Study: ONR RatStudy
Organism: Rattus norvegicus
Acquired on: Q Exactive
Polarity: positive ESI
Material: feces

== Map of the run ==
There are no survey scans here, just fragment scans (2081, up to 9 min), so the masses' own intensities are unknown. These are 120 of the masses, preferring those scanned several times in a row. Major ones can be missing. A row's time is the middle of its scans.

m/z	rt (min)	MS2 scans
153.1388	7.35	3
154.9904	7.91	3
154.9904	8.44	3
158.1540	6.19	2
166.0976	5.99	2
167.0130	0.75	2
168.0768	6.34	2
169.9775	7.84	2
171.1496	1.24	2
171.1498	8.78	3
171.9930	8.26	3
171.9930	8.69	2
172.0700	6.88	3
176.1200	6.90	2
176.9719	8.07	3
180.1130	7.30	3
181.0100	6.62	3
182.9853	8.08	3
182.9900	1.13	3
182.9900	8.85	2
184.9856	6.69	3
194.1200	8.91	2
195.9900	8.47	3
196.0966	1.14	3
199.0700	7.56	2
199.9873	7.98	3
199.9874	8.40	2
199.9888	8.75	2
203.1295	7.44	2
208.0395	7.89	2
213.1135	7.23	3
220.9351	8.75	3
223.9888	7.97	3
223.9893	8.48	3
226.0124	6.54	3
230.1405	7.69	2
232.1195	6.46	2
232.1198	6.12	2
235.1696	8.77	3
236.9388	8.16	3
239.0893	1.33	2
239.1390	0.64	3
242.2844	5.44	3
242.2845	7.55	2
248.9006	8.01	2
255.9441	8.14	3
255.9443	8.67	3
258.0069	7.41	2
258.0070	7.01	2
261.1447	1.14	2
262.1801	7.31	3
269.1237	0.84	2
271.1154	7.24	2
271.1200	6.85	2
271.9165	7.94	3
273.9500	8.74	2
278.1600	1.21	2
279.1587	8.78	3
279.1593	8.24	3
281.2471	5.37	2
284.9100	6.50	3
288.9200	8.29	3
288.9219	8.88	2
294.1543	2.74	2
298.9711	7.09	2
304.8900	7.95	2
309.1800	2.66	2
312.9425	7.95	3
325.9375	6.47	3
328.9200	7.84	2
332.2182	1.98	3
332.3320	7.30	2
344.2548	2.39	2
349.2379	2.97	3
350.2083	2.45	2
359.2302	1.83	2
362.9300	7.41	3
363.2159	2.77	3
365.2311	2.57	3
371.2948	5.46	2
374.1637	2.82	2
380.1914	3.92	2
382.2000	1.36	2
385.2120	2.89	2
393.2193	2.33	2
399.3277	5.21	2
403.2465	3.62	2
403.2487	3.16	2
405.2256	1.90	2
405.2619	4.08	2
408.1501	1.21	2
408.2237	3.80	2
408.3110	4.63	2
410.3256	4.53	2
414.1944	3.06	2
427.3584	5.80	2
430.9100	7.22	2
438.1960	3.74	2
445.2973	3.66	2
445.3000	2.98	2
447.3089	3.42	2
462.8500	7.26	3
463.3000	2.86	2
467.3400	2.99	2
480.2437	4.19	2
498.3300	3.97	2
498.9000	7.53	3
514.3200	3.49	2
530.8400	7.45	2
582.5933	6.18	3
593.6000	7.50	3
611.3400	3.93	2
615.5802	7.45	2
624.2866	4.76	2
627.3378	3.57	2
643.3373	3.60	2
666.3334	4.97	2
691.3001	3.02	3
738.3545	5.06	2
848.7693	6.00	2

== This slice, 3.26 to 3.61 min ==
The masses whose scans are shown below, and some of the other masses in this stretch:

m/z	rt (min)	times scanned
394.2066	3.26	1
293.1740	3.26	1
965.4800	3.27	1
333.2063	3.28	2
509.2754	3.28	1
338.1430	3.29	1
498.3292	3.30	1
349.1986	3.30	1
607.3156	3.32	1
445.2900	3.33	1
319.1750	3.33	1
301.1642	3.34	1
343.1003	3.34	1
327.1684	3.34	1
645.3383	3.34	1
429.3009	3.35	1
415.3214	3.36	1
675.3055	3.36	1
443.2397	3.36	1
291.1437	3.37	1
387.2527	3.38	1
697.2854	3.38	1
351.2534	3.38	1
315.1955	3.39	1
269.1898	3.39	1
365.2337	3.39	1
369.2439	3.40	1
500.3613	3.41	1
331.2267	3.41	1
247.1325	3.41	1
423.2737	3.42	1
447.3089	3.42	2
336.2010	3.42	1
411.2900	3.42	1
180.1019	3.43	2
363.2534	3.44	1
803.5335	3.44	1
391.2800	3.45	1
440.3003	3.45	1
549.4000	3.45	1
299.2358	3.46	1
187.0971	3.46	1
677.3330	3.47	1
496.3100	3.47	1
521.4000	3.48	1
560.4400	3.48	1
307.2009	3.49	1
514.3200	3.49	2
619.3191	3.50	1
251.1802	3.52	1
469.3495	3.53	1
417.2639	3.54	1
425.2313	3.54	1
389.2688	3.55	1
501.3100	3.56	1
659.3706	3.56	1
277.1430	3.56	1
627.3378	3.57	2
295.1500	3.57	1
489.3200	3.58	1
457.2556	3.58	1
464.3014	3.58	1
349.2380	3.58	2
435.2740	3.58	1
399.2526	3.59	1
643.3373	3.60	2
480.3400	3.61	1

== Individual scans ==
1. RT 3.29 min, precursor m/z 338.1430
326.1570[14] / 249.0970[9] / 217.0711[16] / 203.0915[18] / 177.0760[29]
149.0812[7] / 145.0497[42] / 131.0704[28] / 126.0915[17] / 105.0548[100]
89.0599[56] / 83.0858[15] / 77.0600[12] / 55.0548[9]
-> C13H24NO9+; most likely C13H20O9 as [M+NH4]+. No structure assigned. (p = 0.70).
Annotated peaks:
  249.0970 = C10H17O7+ loss of C3H7NO2
  217.0711 = C9H13O6+
  203.0915 = C9H15O5+
  177.0760 = C7H13O5+
  149.0812 = C6H13O4+
  145.0497 = C6H9O4+
  131.0704 = C6H11O3+
  105.0548 = C4H9O3+
  89.0599 = C4H9O2+
  83.0858 = C6H11+
  77.0600 = C3H9O2+
  55.0548 = C4H7+
Candidates for C13H20O9 [M+NH4]+, with the chance of each:
  COC(C)C(=O)OC(C)C(=O)OC(C)C(=O)OC(C)C(=O)O, p=18%
  COC(=O)C(C)OC(=O)C(C)OC(=O)C(C)OC(=O)C(C)O (in silico), p=13%
  other, p=69%

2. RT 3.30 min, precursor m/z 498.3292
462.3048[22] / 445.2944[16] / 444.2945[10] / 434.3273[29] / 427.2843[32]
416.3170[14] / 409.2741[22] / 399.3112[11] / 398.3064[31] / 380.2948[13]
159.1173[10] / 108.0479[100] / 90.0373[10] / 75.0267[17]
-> Fragments with one fitting formula: 159.1173 C12H15+. No confident formula. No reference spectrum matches.

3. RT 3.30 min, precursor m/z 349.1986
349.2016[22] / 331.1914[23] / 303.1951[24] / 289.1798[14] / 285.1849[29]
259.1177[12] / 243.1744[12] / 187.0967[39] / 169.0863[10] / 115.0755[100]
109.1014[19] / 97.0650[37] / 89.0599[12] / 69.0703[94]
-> C20H29O5+; most likely C20H28O5 as [M+H]+. No structure assigned. A better scan would help confirm this. (p = 0.72).
Annotated peaks:
  349.2016 = C20H29O5+ precursor
  331.1914 = C20H27O4+ loss of H2O
  303.1951 = C19H27O3+ loss of CH2O2
  289.1798 = C18H25O3+ loss of C2H4O2
  285.1849 = C19H25O2+ loss of CH2O2 + H2O
  243.1744 = C17H23O+
  187.0967 = C9H15O4+
  169.0863 = C9H13O3+
  115.0755 = C6H11O2+
  109.1014 = C8H13+
  97.0650 = C6H9O+
  69.0703 = C5H9+

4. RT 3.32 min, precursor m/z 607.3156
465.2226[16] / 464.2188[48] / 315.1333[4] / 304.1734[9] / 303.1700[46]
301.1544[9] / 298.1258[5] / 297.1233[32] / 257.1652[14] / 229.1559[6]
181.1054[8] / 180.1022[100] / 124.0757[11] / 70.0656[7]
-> C33H43N4O7+; most likely C33H42N4O7 as [M+H]+. No structure assigned. (p = 0.81). Likely class: Tetrapyrroles and derivatives. A better scan would help confirm this.
Annotated peaks:
  464.2188 = C26H30N3O5+
  315.1333 = C17H19N2O4+
  303.1700 = C17H23N2O3+
  301.1544 = C17H21N2O3+
  297.1233 = C17H17N2O3+
  257.1652 = C16H21N2O+
  229.1559 = C11H21N2O3+
  180.1022 = C10H14NO2+
  124.0757 = C7H10NO+
  70.0656 = C4H8N+

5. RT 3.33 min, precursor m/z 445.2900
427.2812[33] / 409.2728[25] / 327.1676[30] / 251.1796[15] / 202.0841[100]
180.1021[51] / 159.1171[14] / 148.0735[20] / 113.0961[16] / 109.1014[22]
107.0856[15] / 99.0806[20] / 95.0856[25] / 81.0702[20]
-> Mass differences fit H2O to 427.2812. Candidate ion formulas, none certain: C22H41N2O7+, score 0.68. The first would be C22H40N2O7 as [M+H]+. Assuming C22H41N2O7+: fragments: 427.2812 C22H39N2O6+, 251.1796 C19H23+, 180.1021 C10H14NO2+, 159.1171 C12H15+, 113.0961 C7H13O+, 109.1014 C8H13+, 107.0856 C8H11+, 99.0806 C6H11O+, 95.0856 C7H11+, 81.0702 C6H9+. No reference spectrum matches.

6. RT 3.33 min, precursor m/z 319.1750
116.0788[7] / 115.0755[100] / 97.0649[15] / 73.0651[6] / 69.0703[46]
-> C15H27O7+ fits the precursor's mass; [M+H]+ of C15H26O7. Structure not assigned.
Annotated peaks:
  115.0755 = C6H11O2+
  97.0649 = C6H9O+
  73.0651 = C4H9O+
  69.0703 = C5H9+

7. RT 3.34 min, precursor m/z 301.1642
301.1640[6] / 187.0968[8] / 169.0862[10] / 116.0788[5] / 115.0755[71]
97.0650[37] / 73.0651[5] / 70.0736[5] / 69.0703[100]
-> Elutes with scan 6, and together they fit one molecule, C15H26O7, as [M+H]+ there and [M+H-H2O]+ here. So this ion is probably C15H25O6+.
Annotated peaks:
  301.1640 = C15H25O6+ precursor
  187.0968 = C9H15O4+
  169.0862 = C9H13O3+
  115.0755 = C6H11O2+
  97.0650 = C6H9O+
  73.0651 = C4H9O+
  69.0703 = C5H9+

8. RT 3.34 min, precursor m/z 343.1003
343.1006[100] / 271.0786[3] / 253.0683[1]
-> Elutes with scan 1, and together they fit one molecule, C13H20O9, as [M+NH4]+ there and [M+Na]+ here. That would make the ion C13H20NaO9+.
Annotated peaks:
  343.1006 = C13H20NaO9+ precursor
  271.0786 = C10H16NaO7+ loss of C3H4O2
  253.0683 = C10H14NaO6+ loss of C3H6O3

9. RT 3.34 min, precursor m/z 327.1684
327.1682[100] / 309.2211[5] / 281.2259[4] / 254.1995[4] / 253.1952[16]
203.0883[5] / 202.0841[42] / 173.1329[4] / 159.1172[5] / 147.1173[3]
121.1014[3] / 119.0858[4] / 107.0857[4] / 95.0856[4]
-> Fragments with one fitting formula: 173.1329 C13H17+, 159.1172 C12H15+, 147.1173 C11H15+, 121.1014 C9H13+, 119.0858 C9H11+, 107.0857 C8H11+, 95.0856 C7H11+. No confident formula. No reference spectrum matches.

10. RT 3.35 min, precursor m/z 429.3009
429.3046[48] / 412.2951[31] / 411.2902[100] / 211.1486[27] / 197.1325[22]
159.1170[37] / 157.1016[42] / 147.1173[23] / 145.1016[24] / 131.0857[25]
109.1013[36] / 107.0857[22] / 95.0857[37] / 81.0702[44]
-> Mass differences fit H2O to 411.2902. Fragments with one fitting formula: 159.1170 C12H15+, 157.1016 C12H13+, 147.1173 C11H15+, 145.1016 C11H13+, 131.0857 C10H11+, 109.1013 C8H13+, 107.0857 C8H11+, 95.0857 C7H11+, 81.0702 C6H9+. No confident formula. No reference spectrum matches.

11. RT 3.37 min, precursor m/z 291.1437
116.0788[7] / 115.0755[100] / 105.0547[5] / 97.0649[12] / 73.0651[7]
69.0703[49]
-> Tentative composition C13H23O7+. (p = 0.53).
Annotated peaks:
  115.0755 = C6H11O2+
  105.0547 = C4H9O3+
  97.0649 = C6H9O+
  73.0651 = C4H9O+
  69.0703 = C5H9+

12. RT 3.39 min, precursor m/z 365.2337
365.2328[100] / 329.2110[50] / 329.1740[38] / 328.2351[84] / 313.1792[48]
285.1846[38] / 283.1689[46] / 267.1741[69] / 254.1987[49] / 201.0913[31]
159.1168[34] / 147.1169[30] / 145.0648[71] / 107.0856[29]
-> Tentative composition C21H33O5+. (p = 0.66).
Annotated peaks:
  365.2328 = C21H33O5+ precursor
  329.2110 = C21H29O3+ loss of 2 H2O
  313.1792 = C20H25O3+
  285.1846 = C19H25O2+
  283.1689 = C19H23O2+
  267.1741 = C19H23O+
  159.1168 = C12H15+
  147.1169 = C11H15+
  145.0648 = C10H9O+
  107.0856 = C8H11+

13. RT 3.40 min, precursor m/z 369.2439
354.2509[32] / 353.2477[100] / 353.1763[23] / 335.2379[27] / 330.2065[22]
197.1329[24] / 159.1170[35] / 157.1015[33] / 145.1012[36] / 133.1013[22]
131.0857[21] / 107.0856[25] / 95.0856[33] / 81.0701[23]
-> Tentative composition C24H33O3+. May be an in-source fragment. (p = 0.75).
Annotated peaks:
  197.1329 = C15H17+
  159.1170 = C12H15+
  157.1015 = C12H13+
  145.1012 = C11H13+
  133.1013 = C10H13+
  131.0857 = C10H11+
  107.0856 = C8H11+
  95.0856 = C7H11+
  81.0701 = C6H9+

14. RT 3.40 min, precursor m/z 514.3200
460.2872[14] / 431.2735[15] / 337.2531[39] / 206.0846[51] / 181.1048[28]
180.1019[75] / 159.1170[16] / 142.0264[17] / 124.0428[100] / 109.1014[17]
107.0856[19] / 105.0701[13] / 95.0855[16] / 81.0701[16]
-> Tentatively CC(CCC(=O)NCCS(C)(=O)=O)C1CCC2C3C(O)CC4CC(O)CCC4(C)C3CC(O)C12C or a related isomer (C27H47NO6S, [M+H]+). (p = 0.51). Likely class: Steroids and steroid derivatives.
Annotated peaks:
  460.2872 = C27H42NO3S+ loss of 3 H2O
  337.2531 = C24H33O+
  206.0846 = C8H16NO3S+
  180.1019 = C10H14NO2+
  159.1170 = C12H15+
  142.0264 = C6H6O4+•
  124.0428 = C3H10NO2S+
  109.1014 = C8H13+
  107.0856 = C8H11+
  105.0701 = C8H9+
  95.0855 = C7H11+
  81.0701 = C6H9+
Candidates for C27H47NO6S [M+H]+, with the chance of each:
  CC(CCC(=O)NCCS(C)(=O)=O)C1CCC2C3C(O)CC4CC(O)CCC4(C)C3CC(O)C12C, p=25%
  CC(CCC(=O)NCCS(C)(=O)=O)C1CCC2C3C(O)C(O)C4CC(O)CCC4(C)C3CCC12C (in silico), p=6%
  other, p=69%

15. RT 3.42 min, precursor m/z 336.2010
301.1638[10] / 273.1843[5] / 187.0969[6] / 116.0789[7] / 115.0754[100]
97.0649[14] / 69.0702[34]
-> Tentative composition C15H30NO7+. (p = 0.55).
Annotated peaks:
  301.1638 = C15H25O6+ loss of H2O + NH3
  187.0969 = C9H15O4+
  115.0754 = C6H11O2+
  97.0649 = C6H9O+
  69.0702 = C5H9+

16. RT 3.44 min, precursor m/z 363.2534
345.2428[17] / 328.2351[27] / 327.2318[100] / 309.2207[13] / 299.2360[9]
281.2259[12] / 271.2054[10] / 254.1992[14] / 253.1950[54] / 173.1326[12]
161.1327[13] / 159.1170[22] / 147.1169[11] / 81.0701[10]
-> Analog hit: Muricholic acid | CC(CCC(=O)O)C1CCC2C3C(O)C(O)C4CC(O)CCC4(C)C3CCC12C | [M+H-H2O]+ | delta -28.0313 | -C2H4. Ion formula C22H35O4+. The formula is firmer than the structure.
Annotated peaks:
  345.2428 = C22H33O3+ loss of H2O
  327.2318 = C22H31O2+ loss of 2 H2O
  309.2207 = C22H29O+ loss of 3 H2O
  281.2259 = C21H29+
  173.1326 = C13H17+
  161.1327 = C12H17+
  159.1170 = C12H15+
  147.1169 = C11H15+
  81.0701 = C6H9+

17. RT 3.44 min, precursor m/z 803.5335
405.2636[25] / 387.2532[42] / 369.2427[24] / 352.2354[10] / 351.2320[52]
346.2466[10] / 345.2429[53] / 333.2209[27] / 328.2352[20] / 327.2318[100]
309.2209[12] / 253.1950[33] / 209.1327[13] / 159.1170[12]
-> Fragments with one fitting formula: 159.1170 C12H15+. No confident formula. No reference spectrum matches.

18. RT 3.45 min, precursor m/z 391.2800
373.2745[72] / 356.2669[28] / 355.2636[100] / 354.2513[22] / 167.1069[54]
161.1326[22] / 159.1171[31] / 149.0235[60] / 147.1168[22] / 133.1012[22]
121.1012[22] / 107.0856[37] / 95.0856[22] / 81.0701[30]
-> Fragments with one fitting formula: 161.1326 C12H17+, 159.1171 C12H15+, 147.1168 C11H15+, 133.1012 C10H13+, 121.1012 C9H13+, 107.0856 C8H11+, 95.0856 C7H11+, 81.0701 C6H9+. No confident formula. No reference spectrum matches.

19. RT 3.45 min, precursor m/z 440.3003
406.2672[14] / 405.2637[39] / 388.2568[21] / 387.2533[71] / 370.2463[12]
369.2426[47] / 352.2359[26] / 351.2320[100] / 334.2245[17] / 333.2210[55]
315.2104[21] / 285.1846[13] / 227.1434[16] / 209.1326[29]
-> C24H42NO6+; most likely C24H38O6 as [M+NH4]+. No structure assigned. (p = 0.89). Likely class: Steroids and steroid derivatives.
Annotated peaks:
  405.2637 = C24H37O5+ loss of H2O + NH3
  387.2533 = C24H35O4+ loss of 2 H2O + NH3
  369.2426 = C24H33O3+
  351.2320 = C24H31O2+
  227.1434 = C16H19O+
  209.1326 = C16H17+
Candidates for C24H38O6 [M+NH4]+, with the chance of each:
  CC(CCC(=O)O)C1CCC2C3C(=O)C(O)C4CC(O)CCC4(C)C3CC(O)C12C, p=15%
  CC(CCC(=O)O)C1CCC2C3C(O)CC4CC(O)CCC4(C)C3C(=O)C(O)C12C, p=11%
  CC(CCC(=O)O)C1CCC2C3C(O)CC4CC(=O)C(O)CC4(C)C3CC(O)C12C, p=5%
  other, p=69%

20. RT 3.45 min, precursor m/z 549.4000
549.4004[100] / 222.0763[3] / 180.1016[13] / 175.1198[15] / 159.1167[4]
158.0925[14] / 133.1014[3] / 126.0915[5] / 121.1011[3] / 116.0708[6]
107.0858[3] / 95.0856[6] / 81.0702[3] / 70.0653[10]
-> Tentatively Arg-UDCA, CC(CCC(=O)NC(CCCNC(=N)N)C(=O)O)C1CCC2C3C(O)CC4CC(O)CCC4(C)C3CCC12C or a related isomer (C30H52N4O5, [M+H]+). (p = 0.69).
Annotated peaks:
  549.4004 = C30H53N4O5+ precursor
  222.0763 = C11H12NO4+
  180.1016 = C10H14NO2+
  175.1198 = C6H15N4O2+
  159.1167 = C12H15+
  158.0925 = C6H12N3O2+
  133.1014 = C10H13+
  126.0915 = C7H12NO+
  121.1011 = C9H13+
  116.0708 = C5H10NO2+
  107.0858 = C8H11+
  95.0856 = C7H11+
  81.0702 = C6H9+
  70.0653 = C4H8N+

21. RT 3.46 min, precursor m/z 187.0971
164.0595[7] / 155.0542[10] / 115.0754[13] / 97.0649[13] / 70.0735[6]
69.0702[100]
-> The ion is C9H15O4+. (p = 0.99).
Annotated peaks:
  115.0754 = C6H11O2+ loss of C3H4O2
  97.0649 = C6H9O+ loss of C3H6O3
  69.0702 = C5H9+

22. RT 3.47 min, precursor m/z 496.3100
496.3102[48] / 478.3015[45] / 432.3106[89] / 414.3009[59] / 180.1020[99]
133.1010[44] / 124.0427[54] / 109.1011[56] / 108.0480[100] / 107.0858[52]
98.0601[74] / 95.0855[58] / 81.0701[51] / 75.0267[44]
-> Comes out with scan 14, and the two masses fit one molecule, C27H47NO6S, as [M+H]+ there and [M+H-H2O]+ here. That would make the ion C27H46NO5S+.
Annotated peaks:
  496.3102 = C27H46NO5S+ precursor
  478.3015 = C27H44NO4S+ loss of H2O
  432.3106 = C26H42NO4+ loss of CH4OS
  414.3009 = C26H40NO3+
  180.1020 = C10H14NO2+
  133.1010 = C10H13+
  124.0427 = C3H10NO2S+
  109.1011 = C8H13+
  108.0480 = C3H10NOS+
  107.0858 = C8H11+
  98.0601 = C5H8NO+
  95.0855 = C7H11+
  81.0701 = C6H9+
  75.0267 = C3H7S+

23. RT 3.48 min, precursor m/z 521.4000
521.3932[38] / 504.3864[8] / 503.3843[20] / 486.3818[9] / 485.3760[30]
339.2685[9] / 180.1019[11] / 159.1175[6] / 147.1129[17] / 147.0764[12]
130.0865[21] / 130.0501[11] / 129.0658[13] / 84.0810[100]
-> Fragments with one fitting formula: 159.1175 C12H15+, 147.1129 C6H15N2O2+, 147.0764 C5H11N2O3+, 130.0501 C5H8NO3+, 129.0658 C5H9N2O2+, 84.0810 C5H10N+. Possible markers: 84.0810 (lysine or pipecolate immonium). No confident formula. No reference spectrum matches.

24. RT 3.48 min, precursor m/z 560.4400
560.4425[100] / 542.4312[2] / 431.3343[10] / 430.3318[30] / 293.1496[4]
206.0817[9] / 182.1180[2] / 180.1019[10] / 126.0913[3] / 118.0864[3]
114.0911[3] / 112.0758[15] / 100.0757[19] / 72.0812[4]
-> Tentative composition C33H58N3O4+. (p = 0.77).
Annotated peaks:
  560.4425 = C33H58N3O4+ precursor
  542.4312 = C33H56N3O3+ loss of H2O
  430.3318 = C27H44NO3+
  293.1496 = C15H21N2O4+
  206.0817 = C11H12NO3+
  182.1180 = C10H16NO2+
  180.1019 = C10H14NO2+
  126.0913 = C7H12NO+
  118.0864 = C5H12NO2+
  114.0911 = C6H12NO+
  112.0758 = C6H10NO+
  100.0757 = C5H10NO+
  72.0812 = C4H10N+
Candidates for C33H57N3O4 [M+H]+, with the chance of each:
  CC(=O)NCCCCNCCCNC(=O)CC=C(C)C1CCC2C3C(O)CC4CC(O)CCC4(C)C3CCC12C (in silico), p=17%
  other, p=83%

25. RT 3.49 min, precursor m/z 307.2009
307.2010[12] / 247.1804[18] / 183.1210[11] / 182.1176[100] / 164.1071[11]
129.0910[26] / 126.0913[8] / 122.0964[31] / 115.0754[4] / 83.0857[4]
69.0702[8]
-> Tentative composition C17H27N2O3+. (p = 0.51).
Annotated peaks:
  307.2010 = C17H27N2O3+ precursor
  247.1804 = C15H23N2O+ loss of C2H4O2
  182.1176 = C10H16NO2+
  164.1071 = C10H14NO+
  129.0910 = C7H13O2+
  126.0913 = C7H12NO+
  122.0964 = C8H12N+
  115.0754 = C6H11O2+
  83.0857 = C6H11+
  69.0702 = C5H9+

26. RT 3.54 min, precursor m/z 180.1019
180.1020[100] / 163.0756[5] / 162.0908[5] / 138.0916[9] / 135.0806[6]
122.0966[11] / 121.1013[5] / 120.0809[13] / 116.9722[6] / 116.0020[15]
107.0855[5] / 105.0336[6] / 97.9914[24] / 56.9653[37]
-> C10H14NO2+; most likely C10H13NO2 as [M+H]+. No structure assigned.

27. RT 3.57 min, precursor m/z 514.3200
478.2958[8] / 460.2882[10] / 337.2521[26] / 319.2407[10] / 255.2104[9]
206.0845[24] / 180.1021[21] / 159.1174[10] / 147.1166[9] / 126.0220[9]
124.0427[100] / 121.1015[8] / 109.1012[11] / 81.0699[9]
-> Tentatively CC(CCC(=O)NCCS(C)(=O)=O)C1CCC2C3C(O)CC4CC(O)CCC4(C)C3CC(O)C12C or a related isomer (C27H47NO6S, [M+H]+). (p = 0.51). Likely class: Steroids and steroid derivatives.
Annotated peaks:
  478.2958 = C27H44NO4S+ loss of 2 H2O
  460.2882 = C27H42NO3S+ loss of 3 H2O
  337.2521 = C24H33O+
  319.2407 = C24H31+
  255.2104 = C19H27+
  206.0845 = C8H16NO3S+
  180.1021 = C10H14NO2+
  159.1174 = C12H15+
  147.1166 = C11H15+
  126.0220 = C2H8NO3S+
  124.0427 = C3H10NO2S+
  121.1015 = C9H13+
  109.1012 = C8H13+
  81.0699 = C6H9+
Candidates for C27H47NO6S [M+H]+, with the chance of each:
  CC(CCC(=O)NCCS(C)(=O)=O)C1CCC2C3C(O)CC4CC(O)CCC4(C)C3CC(O)C12C, p=25%
  CC(CCC(=O)NCCS(C)(=O)=O)C1CCC2C3C(O)C(O)C4CC(O)CCC4(C)C3CCC12C (in silico), p=6%
  other, p=69%

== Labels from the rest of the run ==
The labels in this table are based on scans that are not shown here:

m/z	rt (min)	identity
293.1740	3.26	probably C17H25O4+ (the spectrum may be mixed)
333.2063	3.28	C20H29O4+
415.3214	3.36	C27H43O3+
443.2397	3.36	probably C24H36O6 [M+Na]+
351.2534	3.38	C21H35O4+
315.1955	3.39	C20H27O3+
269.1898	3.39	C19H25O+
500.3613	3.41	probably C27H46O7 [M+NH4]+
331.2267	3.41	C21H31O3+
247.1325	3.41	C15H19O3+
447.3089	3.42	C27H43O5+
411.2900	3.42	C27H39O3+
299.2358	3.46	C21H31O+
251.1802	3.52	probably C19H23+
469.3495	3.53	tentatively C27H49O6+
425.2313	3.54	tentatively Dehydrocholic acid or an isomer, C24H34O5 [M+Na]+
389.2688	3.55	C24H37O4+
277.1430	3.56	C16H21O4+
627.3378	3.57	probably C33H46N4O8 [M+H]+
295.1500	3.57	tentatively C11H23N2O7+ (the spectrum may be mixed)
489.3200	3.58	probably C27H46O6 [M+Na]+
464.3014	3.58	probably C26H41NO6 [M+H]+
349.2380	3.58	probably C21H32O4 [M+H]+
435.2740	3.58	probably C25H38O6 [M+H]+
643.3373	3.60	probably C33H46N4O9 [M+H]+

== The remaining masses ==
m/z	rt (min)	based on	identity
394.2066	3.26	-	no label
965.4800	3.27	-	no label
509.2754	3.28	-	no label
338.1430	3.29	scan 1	probably C13H20O9 [M+NH4]+
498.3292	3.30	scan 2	no label
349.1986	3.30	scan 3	probably C20H28O5 [M+H]+
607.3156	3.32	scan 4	probably C33H42N4O7 [M+H]+
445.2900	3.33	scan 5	no label
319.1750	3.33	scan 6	probably C15H26O7 [M+H]+
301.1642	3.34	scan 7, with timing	probably [M+H-H2O]+ of the molecule that gives 319.1750 (C15H26O7)
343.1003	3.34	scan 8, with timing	probably [M+Na]+ of the molecule that gives 338.1430 (C13H20O9)
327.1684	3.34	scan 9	no label
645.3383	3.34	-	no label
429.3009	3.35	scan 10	no label
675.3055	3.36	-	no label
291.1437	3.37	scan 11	tentatively C13H23O7+
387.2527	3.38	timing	probably [M+H-2H2O]+ of the molecule that gives 440.3003 (C24H38O6)
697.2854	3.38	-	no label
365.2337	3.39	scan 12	tentatively C21H33O5+
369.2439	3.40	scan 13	tentatively C24H33O3+
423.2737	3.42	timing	probably [M+H]+ of the molecule that gives 440.3003 (C24H38O6)
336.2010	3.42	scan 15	tentatively C15H30NO7+
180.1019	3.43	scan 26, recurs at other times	probably C10H13NO2 [M+H]+ (perhaps background, or a peak's tail)
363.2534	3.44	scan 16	C22H35O4+
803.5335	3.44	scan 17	no label
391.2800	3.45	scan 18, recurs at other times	no label (perhaps background, or a peak's tail)
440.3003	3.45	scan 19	probably C24H38O6 [M+NH4]+
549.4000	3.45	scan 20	tentatively Arg-UDCA or an isomer, C30H52N4O5 [M+H]+
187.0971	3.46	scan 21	C9H15O4+
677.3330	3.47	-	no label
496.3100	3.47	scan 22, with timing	probably [M+H-H2O]+ of the molecule that gives 514.3200 (C27H47NO6S)
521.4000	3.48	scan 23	no label
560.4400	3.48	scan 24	tentatively C33H58N3O4+
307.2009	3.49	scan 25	tentatively C17H27N2O3+
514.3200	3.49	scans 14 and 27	tentatively CC(CCC(=O)NCCS(C)(=O)=O)C1CCC2C3C(O)CC4CC(O)CCC4(C)C3CC(O)C12C or an isomer, C27H47NO6S [M+H]+
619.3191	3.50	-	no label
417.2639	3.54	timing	probably [M+H-H2O]+ of the molecule that gives 435.2740 (C25H38O6)
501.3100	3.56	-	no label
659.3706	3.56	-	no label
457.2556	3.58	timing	probably [M+Na]+ of the molecule that gives 435.2740 (C25H38O6)
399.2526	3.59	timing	probably [M+H-2H2O]+ of the molecule that gives 435.2740 (C25H38O6)
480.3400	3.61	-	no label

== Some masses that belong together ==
- At 3.29 min, 2 masses probably come from one molecule, C13H20O9: 338.1430 [M+NH4]+ and 343.1003 [M+Na]+.
- At 3.33 min, 2 masses probably come from one molecule, C15H26O7: 319.1750 [M+H]+ and 301.1642 [M+H-H2O]+.
- At 3.45 min, 3 masses probably come from one molecule, C24H38O6: 440.3003 [M+NH4]+, 423.2737 [M+H]+ and 387.2527 [M+H-2H2O]+.
- At 3.49 min, 2 masses probably come from one molecule, tentatively CC(CCC(=O)NCCS(C)(=O)=O)C1CCC2C3C(O)CC4CC(O)CCC4(C)C3CC(O)C12C or an isomer (C27H47NO6S): 514.3200 [M+H]+ and 496.3100 [M+H-H2O]+.
- At 3.58 min, 4 masses probably come from one molecule, C25H38O6: 435.2740 [M+H]+, 457.2556 [M+Na]+, 417.2639 [M+H-H2O]+ and 399.2526 [M+H-2H2O]+.